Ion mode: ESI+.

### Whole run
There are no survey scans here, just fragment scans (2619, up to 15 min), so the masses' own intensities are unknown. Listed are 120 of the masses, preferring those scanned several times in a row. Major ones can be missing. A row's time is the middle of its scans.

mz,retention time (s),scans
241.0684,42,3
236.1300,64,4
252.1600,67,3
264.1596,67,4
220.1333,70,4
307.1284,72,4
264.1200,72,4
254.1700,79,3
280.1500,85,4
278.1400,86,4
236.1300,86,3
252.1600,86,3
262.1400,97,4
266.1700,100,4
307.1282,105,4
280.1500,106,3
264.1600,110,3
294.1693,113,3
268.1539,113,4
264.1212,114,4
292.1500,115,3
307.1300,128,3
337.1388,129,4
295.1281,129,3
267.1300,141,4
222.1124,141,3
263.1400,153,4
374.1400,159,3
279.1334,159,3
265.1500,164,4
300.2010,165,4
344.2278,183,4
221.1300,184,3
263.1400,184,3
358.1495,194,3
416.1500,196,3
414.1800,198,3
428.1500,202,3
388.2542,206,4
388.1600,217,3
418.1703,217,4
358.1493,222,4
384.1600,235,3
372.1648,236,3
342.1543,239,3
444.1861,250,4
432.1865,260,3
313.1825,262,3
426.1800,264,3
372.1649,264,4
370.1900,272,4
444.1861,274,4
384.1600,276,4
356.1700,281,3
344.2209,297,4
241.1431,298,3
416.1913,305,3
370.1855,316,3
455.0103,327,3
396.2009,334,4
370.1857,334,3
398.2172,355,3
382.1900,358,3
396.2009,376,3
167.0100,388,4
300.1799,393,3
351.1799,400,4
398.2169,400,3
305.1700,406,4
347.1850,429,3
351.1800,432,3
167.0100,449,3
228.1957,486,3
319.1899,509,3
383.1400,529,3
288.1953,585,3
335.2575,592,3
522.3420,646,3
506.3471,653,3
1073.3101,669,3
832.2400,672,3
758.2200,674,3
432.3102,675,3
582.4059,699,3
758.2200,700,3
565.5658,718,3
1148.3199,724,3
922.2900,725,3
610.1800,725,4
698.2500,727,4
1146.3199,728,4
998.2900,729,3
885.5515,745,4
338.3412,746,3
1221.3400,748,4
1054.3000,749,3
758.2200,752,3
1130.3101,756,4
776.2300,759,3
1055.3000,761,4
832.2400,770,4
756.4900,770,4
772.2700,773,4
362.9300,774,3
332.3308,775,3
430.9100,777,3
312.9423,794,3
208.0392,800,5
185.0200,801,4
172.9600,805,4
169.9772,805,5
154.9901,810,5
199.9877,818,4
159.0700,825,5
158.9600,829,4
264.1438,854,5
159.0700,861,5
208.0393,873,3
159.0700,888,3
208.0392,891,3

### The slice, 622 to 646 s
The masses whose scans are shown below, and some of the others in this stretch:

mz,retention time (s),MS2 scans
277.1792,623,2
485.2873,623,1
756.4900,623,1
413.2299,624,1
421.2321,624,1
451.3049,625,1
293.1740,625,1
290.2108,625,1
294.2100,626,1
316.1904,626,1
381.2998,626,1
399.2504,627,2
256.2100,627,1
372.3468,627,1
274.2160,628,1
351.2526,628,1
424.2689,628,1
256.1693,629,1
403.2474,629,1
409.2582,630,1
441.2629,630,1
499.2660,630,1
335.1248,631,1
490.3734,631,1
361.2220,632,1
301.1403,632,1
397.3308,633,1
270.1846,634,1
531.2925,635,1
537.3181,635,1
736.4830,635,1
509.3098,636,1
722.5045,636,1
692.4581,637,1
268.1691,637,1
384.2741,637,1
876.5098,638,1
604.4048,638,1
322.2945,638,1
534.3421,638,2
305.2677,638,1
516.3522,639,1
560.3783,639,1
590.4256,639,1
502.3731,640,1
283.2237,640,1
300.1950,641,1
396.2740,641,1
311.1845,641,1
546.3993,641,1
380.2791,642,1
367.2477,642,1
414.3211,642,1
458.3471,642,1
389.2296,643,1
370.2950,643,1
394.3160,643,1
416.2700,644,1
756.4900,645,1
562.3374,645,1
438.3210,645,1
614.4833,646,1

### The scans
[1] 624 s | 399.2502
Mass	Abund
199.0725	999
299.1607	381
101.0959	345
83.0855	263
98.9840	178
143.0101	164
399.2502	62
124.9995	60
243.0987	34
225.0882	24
Level 2: Tri(butoxyethyl)phosphate | C18H39O7P | [M+H]+ | CCCCOCCOP(=O)(OCCOCCCC)OCCOCCCC.
Peak formulas, by exact mass:
- 83.0855 C6H11+
- 98.9840 H4O4P+
- 101.0959 C6H13O+
- 124.9995 C2H6O4P+
- 143.0101 C2H8O5P+
- 199.0725 C6H16O5P+
- 225.0882 C8H18O5P+
- 243.0987 C8H20O6P+
- 299.1607 C12H28O6P+
- 399.2502 precursor

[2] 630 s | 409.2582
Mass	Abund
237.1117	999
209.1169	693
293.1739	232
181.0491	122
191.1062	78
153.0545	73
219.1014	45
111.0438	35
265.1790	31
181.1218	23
Ion C23H37O6+, likely [M+H]+ of C23H36O6; structure open. Confidence 0.85.
Peak formulas, by exact mass:
- 153.0545 C8H9O3+
- 181.0491 C9H9O4+
- 191.1062 C12H15O2+
- 209.1169 C12H17O3+
- 219.1014 C13H15O3+
- 237.1117 C13H17O4+
- 293.1739 C17H25O4+

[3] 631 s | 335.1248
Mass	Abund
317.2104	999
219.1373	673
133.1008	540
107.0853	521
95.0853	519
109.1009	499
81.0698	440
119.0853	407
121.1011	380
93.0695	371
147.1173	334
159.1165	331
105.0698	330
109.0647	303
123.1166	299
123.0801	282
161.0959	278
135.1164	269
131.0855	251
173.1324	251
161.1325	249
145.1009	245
Composition C19H20NaO4+; not identified further. Another ion of the same compound would help confirm this. Confidence 0.97.
Peak formulas, by exact mass:
- 81.0698 C6H9+
- 93.0695 C7H9+
- 95.0853 C7H11+
- 105.0698 C8H9+
- 107.0853 C8H11+
- 109.0647 C7H9O+
- 109.1009 C8H13+
- 119.0853 C9H11+
- 121.1011 C9H13+
- 123.0801 C8H11O+
- 123.1166 C9H15+
- 131.0855 C10H11+
- 133.1008 C10H13+
- 135.1164 C10H15+
- 145.1009 C11H13+
- 147.1173 C11H15+
- 159.1165 C12H15+
- 161.0959 C11H13O+
- 161.1325 C12H17+
- 173.1324 C13H17+

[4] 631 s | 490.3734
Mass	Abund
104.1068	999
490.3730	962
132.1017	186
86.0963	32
Likely LDGCC 16:0, CCCCCCCCCCCCCCCC(=O)OCC(O)COC(OCC[N+](C)(C)C)C(=O)[O-] or a close isomer (C26H51NO7, [M+H]+). Confidence 0.84.
Peak formulas, by exact mass:
- 104.1068 C5H14NO+
- 132.1017 C6H14NO2+
- 490.3730 precursor

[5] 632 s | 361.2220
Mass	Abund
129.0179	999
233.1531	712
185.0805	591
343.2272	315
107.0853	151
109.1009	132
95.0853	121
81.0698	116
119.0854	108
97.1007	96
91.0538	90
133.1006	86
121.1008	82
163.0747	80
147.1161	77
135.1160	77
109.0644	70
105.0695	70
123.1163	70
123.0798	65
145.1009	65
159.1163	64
Best ion formula, uncertain: C18H33O7+. Confidence 0.65.
Peak formulas, by exact mass:
- 81.0698 C6H9+
- 91.0538 C7H7+
- 95.0853 C7H11+
- 97.1007 C7H13+
- 105.0695 C8H9+
- 107.0853 C8H11+
- 109.0644 C7H9O+
- 109.1009 C8H13+
- 119.0854 C9H11+
- 121.1008 C9H13+
- 123.0798 C8H11O+
- 123.1163 C9H15+
- 129.0179 C5H5O4+
- 133.1006 C10H13+
- 135.1160 C10H15+
- 145.1009 C11H13+
- 147.1161 C11H15+
- 159.1163 C12H15+
- 163.0747 C10H11O2+
- 185.0805 C9H13O4+
- 233.1531 C15H21O2+

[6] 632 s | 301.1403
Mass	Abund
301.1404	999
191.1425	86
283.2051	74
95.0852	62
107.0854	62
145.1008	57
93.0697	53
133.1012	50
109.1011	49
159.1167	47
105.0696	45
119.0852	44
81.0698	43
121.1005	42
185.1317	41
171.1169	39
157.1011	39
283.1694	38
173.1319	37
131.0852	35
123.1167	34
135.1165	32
Ion C16H22NaO4+, likely [M+Na]+ of C16H22O4; structure open. Confidence 0.87.
Peak formulas, by exact mass:
- 81.0698 C6H9+
- 93.0697 C7H9+
- 95.0852 C7H11+
- 105.0696 C8H9+
- 107.0854 C8H11+
- 109.1011 C8H13+
- 119.0852 C9H11+
- 121.1005 C9H13+
- 123.1167 C9H15+
- 131.0852 C10H11+
- 133.1012 C10H13+
- 135.1165 C10H15+
- 145.1008 C11H13+
- 157.1011 C12H13+
- 159.1167 C12H15+
- 171.1169 C13H15+
- 173.1319 C13H17+
- 185.1317 C14H17+
- 191.1425 C13H19O+
- 301.1404 precursor

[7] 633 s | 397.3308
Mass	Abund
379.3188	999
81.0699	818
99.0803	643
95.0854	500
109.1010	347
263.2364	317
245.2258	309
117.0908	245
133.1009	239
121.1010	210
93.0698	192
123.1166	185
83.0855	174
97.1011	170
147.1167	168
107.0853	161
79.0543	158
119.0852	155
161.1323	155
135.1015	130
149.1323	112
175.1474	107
Probably MG 21:2, C24H44O4, as [M+H]+. Confidence 0.84.
Peak formulas, by exact mass:
- 79.0543 C6H7+
- 81.0699 C6H9+
- 83.0855 C6H11+
- 93.0698 C7H9+
- 95.0854 C7H11+
- 97.1011 C7H13+
- 99.0803 C6H11O+
- 107.0853 C8H11+
- 109.1010 C8H13+
- 117.0908 C6H13O2+
- 119.0852 C9H11+
- 121.1010 C9H13+
- 123.1166 C9H15+
- 133.1009 C10H13+
- 135.1015 C6H15O3+
- 147.1167 C11H15+
- 149.1323 C11H17+
- 161.1323 C12H17+
- 175.1474 C13H19+
- 263.2364 C18H31O+
- 379.3188 C24H43O3+ loss of H2O

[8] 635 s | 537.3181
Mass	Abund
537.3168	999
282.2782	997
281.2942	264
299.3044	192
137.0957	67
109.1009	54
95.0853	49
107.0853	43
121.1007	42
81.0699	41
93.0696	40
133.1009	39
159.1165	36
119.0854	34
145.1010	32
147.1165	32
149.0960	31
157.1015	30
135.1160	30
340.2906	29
Best ion formula, uncertain: C31H46NaO6+. Another ion of the same compound would help confirm this. Much of the strong signal is not assigned to this ion.

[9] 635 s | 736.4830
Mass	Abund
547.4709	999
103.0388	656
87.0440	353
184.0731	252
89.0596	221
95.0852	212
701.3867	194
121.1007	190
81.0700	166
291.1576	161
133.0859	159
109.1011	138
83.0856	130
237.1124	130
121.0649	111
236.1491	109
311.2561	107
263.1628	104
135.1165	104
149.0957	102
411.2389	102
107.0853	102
Formula candidates: C37H70NO13+ 0.60. The first would be C37H66O13 as [M+NH4]+. Assuming C37H70NO13+: fragments: 547.4709 C35H63O4+, 291.1576 C17H23O4+, 263.1628 C16H23O3+, 237.1124 C13H17O4+, 236.1491 C10H22NO5+, 149.0957 C10H13O+, 135.1165 C10H15+, 133.0859 C6H13O3+, 121.1007 C9H13+, 121.0649 C8H9O+, 109.1011 C8H13+, 107.0853 C8H11+, 103.0388 C4H7O3+, 95.0852 C7H11+, 89.0596 C4H9O2+, 87.0440 C4H7O2+, 83.0856 C6H11+, 81.0700 C6H9+.

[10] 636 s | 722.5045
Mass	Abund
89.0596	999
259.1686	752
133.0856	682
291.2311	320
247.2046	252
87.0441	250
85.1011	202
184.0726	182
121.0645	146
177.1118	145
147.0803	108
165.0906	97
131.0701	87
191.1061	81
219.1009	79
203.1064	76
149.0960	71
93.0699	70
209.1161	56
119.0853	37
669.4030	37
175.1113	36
Tentatively CCCCCCCCCc1ccc(OCCOCCOCCOCCOCCOCCOCCOCCOCCOCCOCCO)cc1 or a related isomer (C37H68O12, [M+NH4]+). Confidence 0.52.
Chance of each structure for C37H68O12 [M+NH4]+:
- CCCCCCCCCc1ccc(OCCOCCOCCOCCOCCOCCOCCOCCOCCOCCOCCO)cc1: 0.34
- CCCCCCC(C)(C)c1ccc(OCCOCCOCCOCCOCCOCCOCCOCCOCCOCCOCCO)cc1: 0.09
- CCC(C)CCC(CC)c1ccc(OCCOCCOCCOCCOCCOCCOCCOCCOCCOCCOCCO)cc1: 0.04
- something else: 0.53
Peak formulas, by exact mass:
- 85.1011 C6H13+
- 87.0441 C4H7O2+
- 89.0596 C4H9O2+
- 93.0699 C7H9+
- 121.0645 C8H9O+
- 131.0701 C6H11O3+
- 133.0856 C6H13O3+
- 147.0803 C10H11O+
- 149.0960 C10H13O+
- 165.0906 C10H13O2+
- 177.1118 C8H17O4+
- 191.1061 C12H15O2+
- 203.1064 C13H15O2+
- 209.1161 C12H17O3+
- 219.1009 C13H15O3+
- 247.2046 C17H27O+
- 259.1686 C17H23O2+
- 291.2311 C19H31O2+

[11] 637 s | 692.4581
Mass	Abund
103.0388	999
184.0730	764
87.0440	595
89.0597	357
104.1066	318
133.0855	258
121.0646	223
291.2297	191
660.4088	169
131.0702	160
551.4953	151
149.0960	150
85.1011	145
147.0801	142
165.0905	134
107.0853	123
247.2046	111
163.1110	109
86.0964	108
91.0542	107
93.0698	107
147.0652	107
Small ions: 149.0960 C10H13O+, 147.0652 C6H11O4+, 133.0855 C6H13O3+, 131.0702 C6H11O3+, 121.0646 C8H9O+, 107.0853 C8H11+, 104.1066 C5H14NO+, 103.0388 C4H7O3+, 93.0698 C7H9+, 91.0542 C7H7+, 89.0597 C4H9O2+, 87.0440 C4H7O2+, 86.0964 C5H12N+, 85.1011 C6H13+.

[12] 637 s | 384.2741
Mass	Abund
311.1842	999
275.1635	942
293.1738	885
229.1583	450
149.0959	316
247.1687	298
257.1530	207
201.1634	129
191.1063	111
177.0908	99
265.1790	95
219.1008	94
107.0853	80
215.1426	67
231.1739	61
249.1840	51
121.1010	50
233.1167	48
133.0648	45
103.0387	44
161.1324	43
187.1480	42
Ion C21H38NO5+, likely [M+NH4]+ of C21H34O5; structure open. Much of the strong signal is not assigned to this ion.

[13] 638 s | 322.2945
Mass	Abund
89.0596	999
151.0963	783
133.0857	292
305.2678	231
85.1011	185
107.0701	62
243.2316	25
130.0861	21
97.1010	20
Tentatively 2-[2-(2-undecoxyethoxy)ethoxy]ethanol, CCCCCCCCCCCOCCOCCOCCO or a related isomer (C17H36O4, [M+NH4]+). Confidence 0.69.
Peak formulas, by exact mass:
- 85.1011 C6H13+
- 107.0701 C4H11O3+
- 151.0963 C6H15O4+
- 305.2678 C17H37O4+ loss of NH3

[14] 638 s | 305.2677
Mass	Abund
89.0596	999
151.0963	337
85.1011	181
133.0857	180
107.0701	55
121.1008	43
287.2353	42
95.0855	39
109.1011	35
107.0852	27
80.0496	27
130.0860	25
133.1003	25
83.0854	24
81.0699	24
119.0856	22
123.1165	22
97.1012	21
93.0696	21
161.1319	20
Appears at about the same time as scan 13, and the two masses fit one molecule, C17H36O4, as [M+NH4]+ there and [M+H]+ here. Tentatively 2-[2-(2-undecoxyethoxy)ethoxy]ethanol, CCCCCCCCCCCOCCOCCOCCO or a related isomer (C17H36O4, [M+H]+). Confidence 0.70.
Peak formulas, by exact mass:
- 85.1011 C6H13+
- 107.0701 C4H11O3+
- 121.1008 C9H13+
- 151.0963 C6H15O4+

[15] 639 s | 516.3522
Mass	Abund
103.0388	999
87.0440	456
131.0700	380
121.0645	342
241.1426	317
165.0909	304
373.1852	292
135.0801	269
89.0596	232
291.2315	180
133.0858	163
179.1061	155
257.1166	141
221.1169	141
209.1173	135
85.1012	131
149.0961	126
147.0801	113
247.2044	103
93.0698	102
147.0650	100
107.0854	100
Tentatively CCCCCCCCCc1ccc(OCCOCCOCCOCCOCCOCC(=O)O)cc1 or a related isomer (C27H46O8, [M+NH4]+). Confidence 0.52.
Chance of each structure for C27H46O8 [M+NH4]+:
- CCCCCCCCCc1ccc(OCCOCCOCCOCCOCCOCC(=O)O)cc1: 0.42
- CCC(C)CCC(CC)c1ccc(OCCOCCOCCOCCOCCOCC(=O)O)cc1: 0.08
- something else: 0.50
Peak formulas, by exact mass:
- 85.1012 C6H13+
- 87.0440 C4H7O2+
- 93.0698 C7H9+
- 103.0388 C4H7O3+
- 107.0854 C8H11+
- 121.0645 C8H9O+
- 131.0700 C6H11O3+
- 135.0801 C9H11O+
- 147.0650 C6H11O4+
- 147.0801 C10H11O+
- 149.0961 C10H13O+
- 165.0909 C10H13O2+
- 179.1061 C11H15O2+
- 209.1173 C12H17O3+
- 221.1169 C13H17O3+
- 241.1426 C13H21O4+
- 247.2044 C17H27O+
- 257.1166 C16H17O3+
- 291.2315 C19H31O2+
- 373.1852 C18H29O8+

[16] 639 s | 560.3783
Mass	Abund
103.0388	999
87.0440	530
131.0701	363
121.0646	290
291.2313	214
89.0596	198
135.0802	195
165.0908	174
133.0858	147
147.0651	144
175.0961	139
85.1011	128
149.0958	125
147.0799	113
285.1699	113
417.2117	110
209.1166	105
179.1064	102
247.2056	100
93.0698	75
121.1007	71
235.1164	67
Tentatively CCCCCCCCCc1ccc(OCCOCCOCCOCCOCCOCCOCC(=O)O)cc1 or a related isomer (C29H50O9, [M+NH4]+). A better scan would help confirm this. Confidence 0.52.
Chance of each structure for C29H50O9 [M+NH4]+:
- CCCCCCCCCc1ccc(OCCOCCOCCOCCOCCOCCOCC(=O)O)cc1: 0.32
- CCC(C)CCC(CC)c1ccc(OCCOCCOCCOCCOCCOCCOCC(=O)O)cc1: 0.07
- something else: 0.61
Peak formulas, by exact mass:
- 85.1011 C6H13+
- 87.0440 C4H7O2+
- 89.0596 C4H9O2+
- 93.0698 C7H9+
- 103.0388 C4H7O3+
- 121.0646 C8H9O+
- 121.1007 C9H13+
- 131.0701 C6H11O3+
- 133.0858 C6H13O3+
- 135.0802 C9H11O+
- 147.0651 C6H11O4+
- 147.0799 C10H11O+
- 149.0958 C10H13O+
- 165.0908 C10H13O2+
- 175.0961 C8H15O4+
- 179.1064 C11H15O2+
- 209.1166 C12H17O3+
- 235.1164 C10H19O6+
- 247.2056 C17H27O+
- 285.1699 C15H25O5+
- 291.2313 C19H31O2+
- 417.2117 C20H33O9+

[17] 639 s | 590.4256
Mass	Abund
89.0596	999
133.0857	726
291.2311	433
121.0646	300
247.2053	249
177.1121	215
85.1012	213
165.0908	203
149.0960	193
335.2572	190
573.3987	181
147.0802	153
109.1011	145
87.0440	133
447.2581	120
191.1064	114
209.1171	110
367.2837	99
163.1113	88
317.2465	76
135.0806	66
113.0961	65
Tentatively CCCCCCCCCc1ccc(OCCOCCOCCOCCOCCOCCOCCOCCO)cc1 or a related isomer (C31H56O9, [M+NH4]+). Confidence 0.52.
Chance of each structure for C31H56O9 [M+NH4]+:
- CCCCCCCCCc1ccc(OCCOCCOCCOCCOCCOCCOCCOCCO)cc1: 0.30
- CCCCCCC(C)(C)c1ccc(OCCOCCOCCOCCOCCOCCOCCOCCO)cc1: 0.20
- something else: 0.50
Peak formulas, by exact mass:
- 85.1012 C6H13+
- 87.0440 C4H7O2+
- 109.1011 C8H13+
- 113.0961 C7H13O+
- 121.0646 C8H9O+
- 135.0806 C9H11O+
- 147.0802 C10H11O+
- 149.0960 C10H13O+
- 163.1113 C11H15O+
- 165.0908 C10H13O2+
- 191.1064 C12H15O2+
- 209.1171 C12H17O3+
- 247.2053 C17H27O+
- 291.2311 C19H31O2+
- 317.2465 C21H33O2+
- 367.2837 C22H39O4+
- 447.2581 C22H39O9+
- 573.3987 C31H57O9+ loss of NH3

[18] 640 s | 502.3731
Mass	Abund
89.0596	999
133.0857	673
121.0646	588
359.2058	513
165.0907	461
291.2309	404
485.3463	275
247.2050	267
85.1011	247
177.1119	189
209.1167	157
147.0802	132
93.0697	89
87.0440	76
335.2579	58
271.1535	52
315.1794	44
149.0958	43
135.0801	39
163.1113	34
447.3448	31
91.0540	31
Ion C27H52NO7+, likely [M+NH4]+ of C27H48O7; structure open. Confidence 1.00. Class: Benzene and substituted derivatives.
Chance of each structure for C27H48O7 [M+NH4]+:
- CCCCCCC(C)(C)c1ccc(OCCOCCOCCOCCOCCOCCO)cc1: 0.21
- CCCCCCCCCc1ccc(OCCOCCOCCOCCOCCOCCO)cc1: 0.14
- something else: 0.65
Peak formulas, by exact mass:
- 85.1011 C6H13+
- 87.0440 C4H7O2+
- 93.0697 C7H9+
- 121.0646 C8H9O+
- 147.0802 C10H11O+
- 149.0958 C10H13O+
- 165.0907 C10H13O2+
- 209.1167 C12H17O3+
- 247.2050 C17H27O+
- 271.1535 C14H23O5+
- 315.1794 C16H27O6+
- 359.2058 C18H31O7+
- 485.3463 C27H49O7+ loss of NH3

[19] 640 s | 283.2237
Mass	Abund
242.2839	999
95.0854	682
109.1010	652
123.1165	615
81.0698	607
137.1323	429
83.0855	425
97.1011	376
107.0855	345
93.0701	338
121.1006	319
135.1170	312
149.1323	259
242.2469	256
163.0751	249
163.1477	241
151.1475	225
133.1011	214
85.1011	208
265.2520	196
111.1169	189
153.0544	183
Ion C15H32NaO3+, likely [M+Na]+ of C15H32O3; structure open. Another ion of the same compound would help confirm this. Confidence 0.85.
Peak formulas, by exact mass:
- 81.0698 C6H9+
- 83.0855 C6H11+
- 85.1011 C6H13+
- 93.0701 C7H9+
- 95.0854 C7H11+
- 97.1011 C7H13+
- 107.0855 C8H11+
- 109.1010 C8H13+
- 111.1169 C8H15+
- 121.1006 C9H13+
- 123.1165 C9H15+
- 135.1170 C10H15+
- 137.1323 C10H17+
- 149.1323 C11H17+
- 151.1475 C11H19+
- 163.1477 C12H19+

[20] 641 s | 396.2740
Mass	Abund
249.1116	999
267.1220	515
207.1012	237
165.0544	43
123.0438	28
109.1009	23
Best ion formula, uncertain: C22H38NO5+. Much of the strong signal is not assigned to this ion.

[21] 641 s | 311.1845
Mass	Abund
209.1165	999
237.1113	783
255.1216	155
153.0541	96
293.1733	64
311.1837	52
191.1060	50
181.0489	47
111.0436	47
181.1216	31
Best ion formula, uncertain: C17H27O5+. Confidence 0.83.
Peak formulas, by exact mass:
- 111.0436 C6H7O2+
- 153.0541 C8H9O3+
- 181.0489 C9H9O4+
- 191.1060 C12H15O2+
- 209.1165 C12H17O3+
- 237.1113 C13H17O4+ loss of C4H10O
- 255.1216 C13H19O5+ loss of C4H8
- 293.1733 C17H25O4+ loss of H2O
- 311.1837 precursor

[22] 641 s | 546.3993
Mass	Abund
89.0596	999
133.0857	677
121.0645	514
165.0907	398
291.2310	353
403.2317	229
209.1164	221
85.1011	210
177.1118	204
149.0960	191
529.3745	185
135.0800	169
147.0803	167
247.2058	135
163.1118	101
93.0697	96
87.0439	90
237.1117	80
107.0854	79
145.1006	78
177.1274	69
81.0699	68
Tentatively CCCCCCCCCc1ccc(OCCOCCOCCOCCOCCOCCOCCO)cc1 or a related isomer (C29H52O8, [M+NH4]+). Confidence 0.52.
Chance of each structure for C29H52O8 [M+NH4]+:
- CCCCCCCCCc1ccc(OCCOCCOCCOCCOCCOCCOCCO)cc1: 0.23
- CCCCCCC(C)(C)c1ccc(OCCOCCOCCOCCOCCOCCOCCO)cc1: 0.11
- CCCCCCCCCc1ccccc1OCCOCCOCCOCCOCCOCCOCCO: 0.05
- CCC(C)CCC(CC)c1ccc(OCCOCCOCCOCCOCCOCCOCCO)cc1: 0.04
- something else: 0.57
Peak formulas, by exact mass:
- 81.0699 C6H9+
- 85.1011 C6H13+
- 87.0439 C4H7O2+
- 93.0697 C7H9+
- 107.0854 C8H11+
- 121.0645 C8H9O+
- 135.0800 C9H11O+
- 145.1006 C11H13+
- 147.0803 C10H11O+
- 149.0960 C10H13O+
- 163.1118 C11H15O+
- 165.0907 C10H13O2+
- 177.1274 C12H17O+
- 209.1164 C12H17O3+
- 237.1117 C13H17O4+
- 247.2058 C17H27O+
- 291.2310 C19H31O2+
- 403.2317 C20H35O8+
- 529.3745 C29H53O8+ loss of NH3

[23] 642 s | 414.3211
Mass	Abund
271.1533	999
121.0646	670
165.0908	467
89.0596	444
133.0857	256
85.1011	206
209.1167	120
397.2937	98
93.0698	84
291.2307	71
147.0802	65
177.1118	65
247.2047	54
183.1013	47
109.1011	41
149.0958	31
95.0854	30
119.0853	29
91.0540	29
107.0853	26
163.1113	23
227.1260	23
Ion C23H44NO5+, likely [M+NH4]+ of C23H40O5; structure open. Confidence 1.00.
Peak formulas, by exact mass:
- 85.1011 C6H13+
- 93.0698 C7H9+
- 109.1011 C8H13+
- 121.0646 C8H9O+
- 147.0802 C10H11O+
- 165.0908 C10H13O2+
- 183.1013 C10H15O3+
- 209.1167 C12H17O3+
- 271.1533 C14H23O5+
- 397.2937 C23H41O5+ loss of NH3

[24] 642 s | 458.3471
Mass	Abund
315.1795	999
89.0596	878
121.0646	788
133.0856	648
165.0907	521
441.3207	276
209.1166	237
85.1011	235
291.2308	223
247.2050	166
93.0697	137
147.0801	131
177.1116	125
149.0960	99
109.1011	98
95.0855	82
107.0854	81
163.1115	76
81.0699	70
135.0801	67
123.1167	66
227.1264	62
Ion C25H48NO6+, likely [M+NH4]+ of C25H44O6; structure open. Confidence 0.99. Class: Benzene and substituted derivatives.
Chance of each structure for C25H44O6 [M+NH4]+:
- CCCCCCC(C)(C)c1ccc(OCCOCCOCCOCCOCCO)cc1: 0.28
- CCCCCCCCCc1ccc(OCCOCCOCCOCCOCCO)cc1: 0.14
- something else: 0.58
Peak formulas, by exact mass:
- 81.0699 C6H9+
- 85.1011 C6H13+
- 93.0697 C7H9+
- 95.0855 C7H11+
- 107.0854 C8H11+
- 109.1011 C8H13+
- 121.0646 C8H9O+
- 123.1167 C9H15+
- 135.0801 C9H11O+
- 147.0801 C10H11O+
- 149.0960 C10H13O+
- 163.1115 C11H15O+
- 165.0907 C10H13O2+
- 209.1166 C12H17O3+
- 227.1264 C12H19O4+
- 247.2050 C17H27O+
- 315.1795 C16H27O6+
- 441.3207 C25H45O6+ loss of NH3

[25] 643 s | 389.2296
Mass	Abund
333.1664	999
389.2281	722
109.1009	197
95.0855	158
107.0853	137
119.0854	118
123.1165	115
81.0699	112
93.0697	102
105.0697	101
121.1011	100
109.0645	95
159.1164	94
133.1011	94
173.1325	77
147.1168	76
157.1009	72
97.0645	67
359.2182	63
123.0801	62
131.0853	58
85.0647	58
Ion C21H34NaO5+, likely [M+Na]+ of C21H34O5; structure open. Confidence 0.79.
Peak formulas, by exact mass:
- 81.0699 C6H9+
- 85.0647 C5H9O+
- 93.0697 C7H9+
- 95.0855 C7H11+
- 97.0645 C6H9O+
- 105.0697 C8H9+
- 107.0853 C8H11+
- 109.0645 C7H9O+
- 109.1009 C8H13+
- 119.0854 C9H11+
- 121.1011 C9H13+
- 123.0801 C8H11O+
- 123.1165 C9H15+
- 131.0853 C10H11+
- 133.1011 C10H13+
- 147.1168 C11H15+
- 157.1009 C12H13+
- 159.1164 C12H15+
- 173.1325 C13H17+
- 333.1664 C17H26NaO5+ loss of C4H8
- 359.2182 C20H32NaO4+ loss of CH2O
- 389.2281 precursor

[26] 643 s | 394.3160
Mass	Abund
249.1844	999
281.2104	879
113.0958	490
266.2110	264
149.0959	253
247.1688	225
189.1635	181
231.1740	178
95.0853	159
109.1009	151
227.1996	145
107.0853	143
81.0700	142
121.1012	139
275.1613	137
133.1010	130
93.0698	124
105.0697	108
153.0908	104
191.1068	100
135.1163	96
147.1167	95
Ion C20H44NO6+, likely [M+NH4]+ of C20H40O6; structure open. A better scan would help confirm this. Confidence 0.77.
Chance of each structure for C20H40O6 [M+NH4]+:
- 2-[2-[2-(2-hydroxyethoxy)ethoxy]ethoxy]ethyl dodecanoate, CCCCCCCCCCCC(=O)OCCOCCOCCOCCO: 0.19
- something else: 0.81
Peak formulas, by exact mass:
- 81.0700 C6H9+
- 93.0698 C7H9+
- 95.0853 C7H11+
- 105.0697 C8H9+
- 107.0853 C8H11+
- 109.1009 C8H13+
- 113.0958 C7H13O+
- 121.1012 C9H13+
- 133.1010 C10H13+
- 135.1163 C10H15+
- 147.1167 C11H15+
- 149.0959 C10H13O+
- 153.0908 C9H13O2+
- 189.1635 C14H21+
- 191.1068 C12H15O2+
- 281.2104 C17H29O3+

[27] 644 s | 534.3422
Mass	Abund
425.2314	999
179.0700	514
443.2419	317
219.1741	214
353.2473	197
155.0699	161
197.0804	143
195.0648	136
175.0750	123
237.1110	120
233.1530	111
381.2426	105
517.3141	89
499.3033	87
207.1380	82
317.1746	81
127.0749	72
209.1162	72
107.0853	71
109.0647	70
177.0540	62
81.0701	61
Best ion formula, uncertain: C30H48NO7+. Confidence 0.56.
Peak formulas, by exact mass:
- 81.0701 C6H9+
- 107.0853 C8H11+
- 109.0647 C7H9O+
- 127.0749 C7H11O2+
- 155.0699 C8H11O3+
- 175.0750 C11H11O2+
- 177.0540 C10H9O3+
- 179.0700 C10H11O3+
- 195.0648 C10H11O4+
- 197.0804 C10H13O4+
- 207.1380 C13H19O2+
- 209.1162 C12H17O3+
- 219.1741 C15H23O+
- 233.1530 C15H21O2+
- 237.1110 C13H17O4+
- 317.1746 C19H25O4+
- 353.2473 C24H33O2+
- 499.3033 C30H43O6+ loss of H2O + NH3
- 517.3141 C30H45O7+ loss of NH3

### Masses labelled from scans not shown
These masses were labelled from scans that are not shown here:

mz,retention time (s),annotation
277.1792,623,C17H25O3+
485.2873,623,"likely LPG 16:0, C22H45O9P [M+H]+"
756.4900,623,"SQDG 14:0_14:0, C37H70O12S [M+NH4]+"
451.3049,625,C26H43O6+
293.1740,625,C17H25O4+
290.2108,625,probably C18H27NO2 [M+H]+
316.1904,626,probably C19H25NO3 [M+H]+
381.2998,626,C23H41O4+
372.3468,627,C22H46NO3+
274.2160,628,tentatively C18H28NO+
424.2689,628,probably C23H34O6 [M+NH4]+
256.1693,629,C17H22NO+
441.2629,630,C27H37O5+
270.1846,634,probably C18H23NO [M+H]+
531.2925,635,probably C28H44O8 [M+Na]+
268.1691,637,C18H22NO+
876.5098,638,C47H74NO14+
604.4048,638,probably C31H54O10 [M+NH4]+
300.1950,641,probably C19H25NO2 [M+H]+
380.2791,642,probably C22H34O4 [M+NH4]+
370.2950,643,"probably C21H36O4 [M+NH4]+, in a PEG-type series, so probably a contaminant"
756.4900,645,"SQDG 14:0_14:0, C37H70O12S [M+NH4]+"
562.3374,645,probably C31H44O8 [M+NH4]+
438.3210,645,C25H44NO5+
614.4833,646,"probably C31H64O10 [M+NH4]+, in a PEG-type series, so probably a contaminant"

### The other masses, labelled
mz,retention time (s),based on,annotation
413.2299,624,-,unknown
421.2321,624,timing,"probably [M+Na]+ of the molecule that gives 399.2504 (putatively Tri(butoxyethyl)phosphate), usually a lab contaminant"
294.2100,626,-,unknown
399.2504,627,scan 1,"putatively Tri(butoxyethyl)phosphate, C18H39O7P [M+H]+, usually a lab contaminant"
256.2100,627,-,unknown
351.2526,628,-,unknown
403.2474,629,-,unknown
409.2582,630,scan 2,probably C23H36O6 [M+H]+
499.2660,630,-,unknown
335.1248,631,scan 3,probably C19H20NaO4+
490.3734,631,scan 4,"likely LDGCC 16:0 or an isomer, C26H51NO7 [M+H]+"
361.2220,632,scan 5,tentatively C18H33O7+
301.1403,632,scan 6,probably C16H22O4 [M+Na]+
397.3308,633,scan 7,"likely MG 21:2, C24H44O4 [M+H]+"
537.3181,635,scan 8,tentatively C31H46NaO6+ (the spectrum may be mixed)
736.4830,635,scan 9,unknown
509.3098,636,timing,probably [M+H]+ of the molecule that gives 531.2925 (C28H44O8)
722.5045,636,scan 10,"tentatively CCCCCCCCCc1ccc(OCCOCCOCCOCCOCCOCCOCCOCCOCCOCCOCCO)cc1 or an isomer, C37H68O12 [M+NH4]+, usually a lab contaminant"
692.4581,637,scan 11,unknown
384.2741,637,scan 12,probably C21H34O5 [M+NH4]+ (the spectrum may be mixed)
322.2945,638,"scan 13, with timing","probably [M+NH4]+ of the molecule that gives 305.2677 (tentatively 2-[2-(2-undecoxyethoxy)ethoxy]ethanol or an isomer), usually a lab contaminant"
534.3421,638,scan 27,tentatively C30H48NO7+
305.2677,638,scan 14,"tentatively 2-[2-(2-undecoxyethoxy)ethoxy]ethanol or an isomer, C17H36O4 [M+H]+, usually a lab contaminant"
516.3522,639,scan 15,"tentatively CCCCCCCCCc1ccc(OCCOCCOCCOCCOCCOCC(=O)O)cc1 or an isomer, C27H46O8 [M+NH4]+, usually a lab contaminant"
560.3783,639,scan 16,"tentatively CCCCCCCCCc1ccc(OCCOCCOCCOCCOCCOCCOCC(=O)O)cc1 or an isomer, C29H50O9 [M+NH4]+, usually a lab contaminant"
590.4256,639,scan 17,"tentatively CCCCCCCCCc1ccc(OCCOCCOCCOCCOCCOCCOCCOCCO)cc1 or an isomer, C31H56O9 [M+NH4]+, usually a lab contaminant"
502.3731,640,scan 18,"probably C27H48O7 [M+NH4]+, in a PEG-type series, so probably a contaminant"
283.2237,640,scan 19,probably C15H32O3 [M+Na]+
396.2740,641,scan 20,tentatively C22H38NO5+ (the spectrum may be mixed)
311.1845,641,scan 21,tentatively C17H27O5+
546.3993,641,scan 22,"tentatively CCCCCCCCCc1ccc(OCCOCCOCCOCCOCCOCCOCCO)cc1 or an isomer, C29H52O8 [M+NH4]+, usually a lab contaminant"
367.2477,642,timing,probably [M+H]+ of the molecule that gives 389.2296 (C21H34O5)
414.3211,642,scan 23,"probably C23H40O5 [M+NH4]+, in a PEG-type series, so probably a contaminant"
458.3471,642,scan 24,"probably C25H44O6 [M+NH4]+, in a PEG-type series, so probably a contaminant"
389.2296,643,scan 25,probably C21H34O5 [M+Na]+
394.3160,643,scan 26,probably C20H40O6 [M+NH4]+
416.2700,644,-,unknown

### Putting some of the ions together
- At 627 s, 2 masses probably come from one molecule, putatively Tri(butoxyethyl)phosphate (C18H39O7P), usually a lab contaminant: 399.2504 [M+H]+ and 421.2321 [M+Na]+.
- At 635 s, 2 masses probably come from one molecule, C28H44O8: 531.2925 [M+Na]+ and 509.3098 [M+H]+.
- At 638 s, 2 masses probably come from one molecule, tentatively 2-[2-(2-undecoxyethoxy)ethoxy]ethanol or an isomer (C17H36O4), usually a lab contaminant: 305.2677 [M+H]+ and 322.2945 [M+NH4]+.
- At 643 s, 2 masses probably come from one molecule, C21H34O5: 389.2296 [M+Na]+ and 367.2477 [M+H]+.